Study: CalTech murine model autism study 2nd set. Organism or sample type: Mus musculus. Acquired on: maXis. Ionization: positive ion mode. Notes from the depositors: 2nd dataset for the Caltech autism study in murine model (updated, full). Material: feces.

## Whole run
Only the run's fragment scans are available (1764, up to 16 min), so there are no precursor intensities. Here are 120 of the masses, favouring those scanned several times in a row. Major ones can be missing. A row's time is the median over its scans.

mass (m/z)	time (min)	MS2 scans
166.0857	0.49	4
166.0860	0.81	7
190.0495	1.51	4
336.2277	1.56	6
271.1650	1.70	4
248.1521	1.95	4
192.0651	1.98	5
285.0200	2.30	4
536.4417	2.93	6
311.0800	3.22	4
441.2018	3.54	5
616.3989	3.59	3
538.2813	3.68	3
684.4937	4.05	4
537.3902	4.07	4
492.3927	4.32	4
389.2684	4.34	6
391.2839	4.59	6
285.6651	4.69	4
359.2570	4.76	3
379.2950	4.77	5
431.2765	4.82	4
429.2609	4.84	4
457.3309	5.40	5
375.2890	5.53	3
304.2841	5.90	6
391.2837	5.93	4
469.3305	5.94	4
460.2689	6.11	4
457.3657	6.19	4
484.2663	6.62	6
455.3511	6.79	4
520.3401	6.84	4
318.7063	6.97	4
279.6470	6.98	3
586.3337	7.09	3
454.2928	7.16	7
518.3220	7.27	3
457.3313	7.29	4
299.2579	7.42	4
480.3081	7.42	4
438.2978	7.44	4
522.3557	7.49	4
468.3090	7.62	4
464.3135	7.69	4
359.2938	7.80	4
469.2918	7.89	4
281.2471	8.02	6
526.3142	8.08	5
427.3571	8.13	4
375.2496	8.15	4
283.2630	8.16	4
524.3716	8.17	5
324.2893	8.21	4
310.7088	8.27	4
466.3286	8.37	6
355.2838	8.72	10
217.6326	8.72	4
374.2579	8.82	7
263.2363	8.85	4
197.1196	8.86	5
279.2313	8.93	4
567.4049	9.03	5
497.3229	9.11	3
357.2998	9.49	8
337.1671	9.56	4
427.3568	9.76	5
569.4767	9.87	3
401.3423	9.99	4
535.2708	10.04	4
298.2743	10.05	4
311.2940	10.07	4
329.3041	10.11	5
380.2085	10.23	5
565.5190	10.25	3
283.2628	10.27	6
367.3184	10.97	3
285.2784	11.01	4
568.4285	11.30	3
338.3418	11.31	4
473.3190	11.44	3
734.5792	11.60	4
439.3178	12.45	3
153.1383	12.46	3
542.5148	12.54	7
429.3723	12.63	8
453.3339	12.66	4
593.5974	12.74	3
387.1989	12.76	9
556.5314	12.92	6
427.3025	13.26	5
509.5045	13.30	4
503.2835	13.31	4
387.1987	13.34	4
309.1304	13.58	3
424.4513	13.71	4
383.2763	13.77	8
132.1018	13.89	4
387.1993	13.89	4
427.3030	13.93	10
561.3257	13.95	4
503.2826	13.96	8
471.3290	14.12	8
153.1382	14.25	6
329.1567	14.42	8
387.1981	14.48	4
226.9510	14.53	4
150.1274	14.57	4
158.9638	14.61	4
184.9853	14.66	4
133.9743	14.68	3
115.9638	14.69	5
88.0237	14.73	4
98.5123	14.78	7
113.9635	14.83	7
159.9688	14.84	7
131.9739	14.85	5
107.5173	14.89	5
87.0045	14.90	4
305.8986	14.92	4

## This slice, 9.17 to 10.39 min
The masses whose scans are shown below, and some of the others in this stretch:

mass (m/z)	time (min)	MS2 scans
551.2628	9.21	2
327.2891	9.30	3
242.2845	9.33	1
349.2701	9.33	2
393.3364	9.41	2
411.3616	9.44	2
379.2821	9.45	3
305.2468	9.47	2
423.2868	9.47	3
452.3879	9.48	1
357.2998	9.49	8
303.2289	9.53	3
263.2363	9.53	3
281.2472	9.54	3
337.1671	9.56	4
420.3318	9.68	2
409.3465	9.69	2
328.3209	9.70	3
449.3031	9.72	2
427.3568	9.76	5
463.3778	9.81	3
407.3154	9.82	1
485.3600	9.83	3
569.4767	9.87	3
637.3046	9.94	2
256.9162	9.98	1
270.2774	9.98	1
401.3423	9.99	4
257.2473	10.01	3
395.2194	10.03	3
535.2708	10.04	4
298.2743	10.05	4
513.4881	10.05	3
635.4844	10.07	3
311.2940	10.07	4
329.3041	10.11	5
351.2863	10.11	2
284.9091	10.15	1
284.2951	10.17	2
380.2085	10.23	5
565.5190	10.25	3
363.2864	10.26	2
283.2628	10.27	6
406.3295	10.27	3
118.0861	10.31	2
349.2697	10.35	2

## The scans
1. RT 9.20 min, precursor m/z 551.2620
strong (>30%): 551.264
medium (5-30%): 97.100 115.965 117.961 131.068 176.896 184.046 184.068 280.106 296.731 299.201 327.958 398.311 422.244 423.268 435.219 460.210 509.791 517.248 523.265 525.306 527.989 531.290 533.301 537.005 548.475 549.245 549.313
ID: Ion formula probably C30H40NaO8+.

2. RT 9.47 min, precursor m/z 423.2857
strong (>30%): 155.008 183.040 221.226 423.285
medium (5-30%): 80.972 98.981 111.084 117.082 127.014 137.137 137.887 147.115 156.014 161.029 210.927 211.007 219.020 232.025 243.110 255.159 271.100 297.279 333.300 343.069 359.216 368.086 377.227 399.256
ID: Ion formula probably C26H40NaO3+. A better scan would help confirm this. Some main peaks are unassigned, so the spectrum may be mixed.

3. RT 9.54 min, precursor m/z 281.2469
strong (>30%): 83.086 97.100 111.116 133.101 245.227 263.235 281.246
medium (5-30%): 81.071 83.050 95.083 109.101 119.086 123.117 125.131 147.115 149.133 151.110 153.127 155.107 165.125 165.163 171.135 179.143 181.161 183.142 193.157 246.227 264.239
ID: Composition C18H33O2+; not identified further. Confidence 1.00. Class: Fatty Acyls.
Annotated peaks:
  m/z 81.071 C6H9+
  m/z 83.050 C5H7O+ (C13H26O lost)
  m/z 83.086 C6H11+ (C12H22O2 lost)
  m/z 109.101 C8H13+ (C10H20O2 lost)
  m/z 111.116 C8H15+ (C10H18O2 lost)
  m/z 119.086 C9H11+
  m/z 123.117 C9H15+ (C9H18O2 lost)
  m/z 133.101 C10H13+
  m/z 149.133 C11H17+ (C7H16O2 lost)
  m/z 153.127 C10H17O+ (C8H16O lost)
  m/z 155.107 C9H15O2+ (C9H18 lost)
  m/z 165.163 C12H21+ (C6H12O2 lost)
  m/z 179.143 C12H19O+ (C6H14O lost)
  m/z 245.227 C18H29+ (2 H2O lost)
  m/z 263.235 C18H31O+ (H2O lost)
  m/z 281.246 precursor

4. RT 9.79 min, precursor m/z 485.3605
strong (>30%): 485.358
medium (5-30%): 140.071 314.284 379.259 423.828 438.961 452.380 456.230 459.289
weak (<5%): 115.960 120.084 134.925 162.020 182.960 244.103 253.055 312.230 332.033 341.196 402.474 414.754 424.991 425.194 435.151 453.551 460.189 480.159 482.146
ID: Composition C29H50NaO4+; not identified further. This ion alone may not settle the call.

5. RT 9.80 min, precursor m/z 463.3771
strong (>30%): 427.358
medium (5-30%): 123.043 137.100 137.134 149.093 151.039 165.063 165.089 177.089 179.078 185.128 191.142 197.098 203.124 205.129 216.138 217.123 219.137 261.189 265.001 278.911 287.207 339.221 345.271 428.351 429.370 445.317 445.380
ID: Ion formula probably C29H51O4+. A better scan would help confirm this. Confidence 0.88.
Annotated peaks:
  m/z 137.134 C10H17+
  m/z 151.039 C8H7O3+
  m/z 191.142 C13H19O+
  m/z 197.098 C14H13O+
  m/z 217.123 C14H17O2+
  m/z 219.137 C14H19O2+
  m/z 427.358 C29H47O2+ (2 H2O lost)
Possible structures for C29H50O4 [M+H]+ (probability):
  Alpha-Tocospiro A, CC(=O)C1(O)C(C)=C(C)C(=O)C12CCC(C)(CCCC(C)CCCC(C)CCCC(C)C)O2 0.15
  CC(=O)C12OC(C)(CCCC(C)CCCC(C)CCCC(C)C)CCC1(O)C(=O)C(C)=C2C 0.05
  CC1=C(C)C(=O)C(CCC(C)(O)CCCC(C)CCCC(C)CCCC(C)(C)O)=C(C)C1=O 0.04
  CC1=C(C)C(=O)C(CCC(C)(O)CCCC(C)CCCC(C)CCCC(C)CO)=C(C)C1=O 0.03
  none of these 0.73

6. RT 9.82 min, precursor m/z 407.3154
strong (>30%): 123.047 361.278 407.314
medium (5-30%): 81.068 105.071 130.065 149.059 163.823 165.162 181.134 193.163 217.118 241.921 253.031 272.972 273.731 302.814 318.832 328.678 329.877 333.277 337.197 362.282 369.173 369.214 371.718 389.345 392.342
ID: Ion formula probably C25H43O4+. Some main peaks are unassigned, so the spectrum may be mixed.

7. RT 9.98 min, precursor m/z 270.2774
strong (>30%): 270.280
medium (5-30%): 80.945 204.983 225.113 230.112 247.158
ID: Ion formula probably C17H36NO+. A better scan would help confirm this.

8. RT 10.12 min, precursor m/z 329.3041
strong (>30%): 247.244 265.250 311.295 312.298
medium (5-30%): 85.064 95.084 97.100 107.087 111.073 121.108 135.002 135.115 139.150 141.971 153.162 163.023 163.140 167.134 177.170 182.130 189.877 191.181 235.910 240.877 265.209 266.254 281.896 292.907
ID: Composition C20H41O3+; not identified further.

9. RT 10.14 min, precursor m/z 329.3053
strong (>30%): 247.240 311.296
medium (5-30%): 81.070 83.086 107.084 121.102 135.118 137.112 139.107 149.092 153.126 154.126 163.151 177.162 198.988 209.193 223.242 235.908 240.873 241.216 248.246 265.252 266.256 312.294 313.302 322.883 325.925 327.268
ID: Composition C20H41O3+; not identified further.

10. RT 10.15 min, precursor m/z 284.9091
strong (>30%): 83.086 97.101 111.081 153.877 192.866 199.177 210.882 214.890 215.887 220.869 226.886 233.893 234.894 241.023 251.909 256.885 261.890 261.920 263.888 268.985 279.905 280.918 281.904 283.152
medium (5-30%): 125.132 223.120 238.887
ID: Likely inorganic or metal-containing ion. A better scan would help confirm this. Confidence 0.54.

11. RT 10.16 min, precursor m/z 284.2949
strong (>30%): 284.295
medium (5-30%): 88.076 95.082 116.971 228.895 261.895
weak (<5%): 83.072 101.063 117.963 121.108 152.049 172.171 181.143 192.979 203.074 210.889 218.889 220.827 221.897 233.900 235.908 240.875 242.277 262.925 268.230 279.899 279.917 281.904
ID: Ion formula probably C18H38NO+.

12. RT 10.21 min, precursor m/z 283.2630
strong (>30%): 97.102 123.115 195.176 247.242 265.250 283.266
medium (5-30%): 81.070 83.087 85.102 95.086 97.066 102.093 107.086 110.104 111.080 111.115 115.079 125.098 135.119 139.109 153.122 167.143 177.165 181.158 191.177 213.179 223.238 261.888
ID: Composition C18H35O2+; not identified further. May be an in-source fragment.

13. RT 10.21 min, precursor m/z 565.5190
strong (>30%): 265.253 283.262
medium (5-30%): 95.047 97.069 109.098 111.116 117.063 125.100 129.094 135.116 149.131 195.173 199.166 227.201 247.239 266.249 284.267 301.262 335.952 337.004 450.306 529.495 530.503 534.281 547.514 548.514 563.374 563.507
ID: Composition C36H69O4+; not identified further. Confidence 0.98. Class: Fatty Acyls. A better scan would help confirm this.
Annotated peaks:
  m/z 227.201 C14H27O2+
  m/z 265.253 C18H33O+
  m/z 283.262 C18H35O2+
  m/z 529.495 C36H65O2+ (2 H2O lost)
  m/z 530.503 C36H66O2+•

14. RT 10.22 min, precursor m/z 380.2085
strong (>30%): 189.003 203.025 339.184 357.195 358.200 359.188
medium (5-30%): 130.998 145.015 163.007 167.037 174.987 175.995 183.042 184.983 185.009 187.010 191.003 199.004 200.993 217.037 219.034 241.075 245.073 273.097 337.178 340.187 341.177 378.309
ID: Likely metal adduct ion. Confidence 0.67.

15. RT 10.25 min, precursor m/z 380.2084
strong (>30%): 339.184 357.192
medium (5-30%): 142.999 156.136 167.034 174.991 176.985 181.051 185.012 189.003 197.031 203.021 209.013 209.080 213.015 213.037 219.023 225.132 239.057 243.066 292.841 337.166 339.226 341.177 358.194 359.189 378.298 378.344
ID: By mass alone: 142.999 C5H3O5+.

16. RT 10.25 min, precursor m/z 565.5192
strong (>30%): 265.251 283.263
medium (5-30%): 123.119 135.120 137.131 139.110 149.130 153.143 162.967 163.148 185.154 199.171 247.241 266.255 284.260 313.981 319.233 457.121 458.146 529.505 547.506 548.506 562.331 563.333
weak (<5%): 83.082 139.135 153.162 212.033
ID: Composition C36H69O4+; not identified further. A better scan would help confirm this. Confidence 0.97.
Annotated peaks:
  m/z 163.148 C12H19+
  m/z 185.154 C11H21O2+
  m/z 247.241 C18H31+
  m/z 265.251 C18H33O+
  m/z 283.263 C18H35O2+
  m/z 547.506 C36H67O3+ (H2O lost)

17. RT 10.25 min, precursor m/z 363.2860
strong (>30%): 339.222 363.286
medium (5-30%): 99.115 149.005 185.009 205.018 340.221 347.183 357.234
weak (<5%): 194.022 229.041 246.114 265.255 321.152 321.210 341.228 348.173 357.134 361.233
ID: Composition C21H40NaO3+; not identified further. This ion alone may not settle the call.

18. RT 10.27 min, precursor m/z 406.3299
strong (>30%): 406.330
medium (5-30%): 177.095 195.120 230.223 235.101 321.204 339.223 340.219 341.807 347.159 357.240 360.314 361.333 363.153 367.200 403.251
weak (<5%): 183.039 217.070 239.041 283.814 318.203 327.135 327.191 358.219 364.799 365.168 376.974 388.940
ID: Ion formula probably C25H44NO3+. A better scan would help confirm this.

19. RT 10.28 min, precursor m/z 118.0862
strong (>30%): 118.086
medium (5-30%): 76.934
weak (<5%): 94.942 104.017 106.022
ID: Composition C5H12NO2+; not identified further.

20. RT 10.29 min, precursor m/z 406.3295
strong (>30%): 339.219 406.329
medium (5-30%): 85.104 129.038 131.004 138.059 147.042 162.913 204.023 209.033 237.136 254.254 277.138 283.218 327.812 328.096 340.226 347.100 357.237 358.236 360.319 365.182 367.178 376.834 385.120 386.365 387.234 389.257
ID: Ion formula probably C25H44NO3+. A better scan would help confirm this. Some main peaks are unassigned, so the spectrum may be mixed.

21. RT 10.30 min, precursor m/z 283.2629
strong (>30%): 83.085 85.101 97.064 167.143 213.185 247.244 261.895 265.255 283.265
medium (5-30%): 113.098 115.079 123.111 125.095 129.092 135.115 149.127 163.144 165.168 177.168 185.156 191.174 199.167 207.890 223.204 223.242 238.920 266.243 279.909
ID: Composition C18H35O2+; not identified further. May be an in-source fragment.

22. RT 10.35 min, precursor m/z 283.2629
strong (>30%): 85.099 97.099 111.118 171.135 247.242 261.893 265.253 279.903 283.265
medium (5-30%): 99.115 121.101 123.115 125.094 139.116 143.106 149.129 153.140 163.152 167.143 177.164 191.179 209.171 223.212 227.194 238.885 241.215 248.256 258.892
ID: Composition C18H35O2+; not identified further. Some main peaks are unassigned, so the spectrum may be mixed.

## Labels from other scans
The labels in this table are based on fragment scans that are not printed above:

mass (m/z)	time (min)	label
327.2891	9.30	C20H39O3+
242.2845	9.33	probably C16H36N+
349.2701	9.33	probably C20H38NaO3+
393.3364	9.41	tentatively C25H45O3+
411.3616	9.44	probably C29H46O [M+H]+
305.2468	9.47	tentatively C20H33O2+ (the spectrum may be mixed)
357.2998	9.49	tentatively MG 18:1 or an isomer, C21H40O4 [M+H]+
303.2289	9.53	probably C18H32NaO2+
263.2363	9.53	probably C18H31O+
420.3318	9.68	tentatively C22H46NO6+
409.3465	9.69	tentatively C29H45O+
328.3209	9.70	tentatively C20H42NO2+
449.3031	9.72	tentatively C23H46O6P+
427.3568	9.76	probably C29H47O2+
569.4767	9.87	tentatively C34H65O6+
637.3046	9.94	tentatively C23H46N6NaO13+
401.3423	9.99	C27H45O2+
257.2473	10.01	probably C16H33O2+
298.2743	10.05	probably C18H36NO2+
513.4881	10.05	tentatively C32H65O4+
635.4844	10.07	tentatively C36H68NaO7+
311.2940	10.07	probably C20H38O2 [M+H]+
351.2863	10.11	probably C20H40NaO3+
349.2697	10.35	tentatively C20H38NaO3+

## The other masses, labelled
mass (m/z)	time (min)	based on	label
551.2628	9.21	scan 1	tentatively C30H40NaO8+
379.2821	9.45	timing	probably [M+Na]+ of the molecule that gives 357.2998 (tentatively MG 18:1 or an isomer)
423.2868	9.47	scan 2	tentatively C26H40NaO3+ (the spectrum may be mixed)
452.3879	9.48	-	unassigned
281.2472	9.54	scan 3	C18H33O2+
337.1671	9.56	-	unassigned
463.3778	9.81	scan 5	tentatively C29H51O4+
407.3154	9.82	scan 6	tentatively C25H43O4+ (the spectrum may be mixed)
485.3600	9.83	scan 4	probably C29H50NaO4+
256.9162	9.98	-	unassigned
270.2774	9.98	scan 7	tentatively C17H36NO+
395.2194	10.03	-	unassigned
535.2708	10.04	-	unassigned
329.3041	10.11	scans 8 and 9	probably C20H41O3+
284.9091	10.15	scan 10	probably an inorganic or metal-containing ion
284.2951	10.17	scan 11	tentatively C18H38NO+
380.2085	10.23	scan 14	probably a metal adduct ion
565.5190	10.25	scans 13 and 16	probably C36H69O4+
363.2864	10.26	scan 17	probably C21H40NaO3+
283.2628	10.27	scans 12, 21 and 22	probably C18H35O2+
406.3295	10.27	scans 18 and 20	tentatively C25H44NO3+
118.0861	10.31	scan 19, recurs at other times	probably C5H12NO2+ (perhaps background, or a peak's tail)

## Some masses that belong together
- At 9.49 min, 2 masses probably come from one molecule, tentatively MG 18:1 or an isomer (C21H40O4): 357.2998 [M+H]+ and 379.2821 [M+Na]+.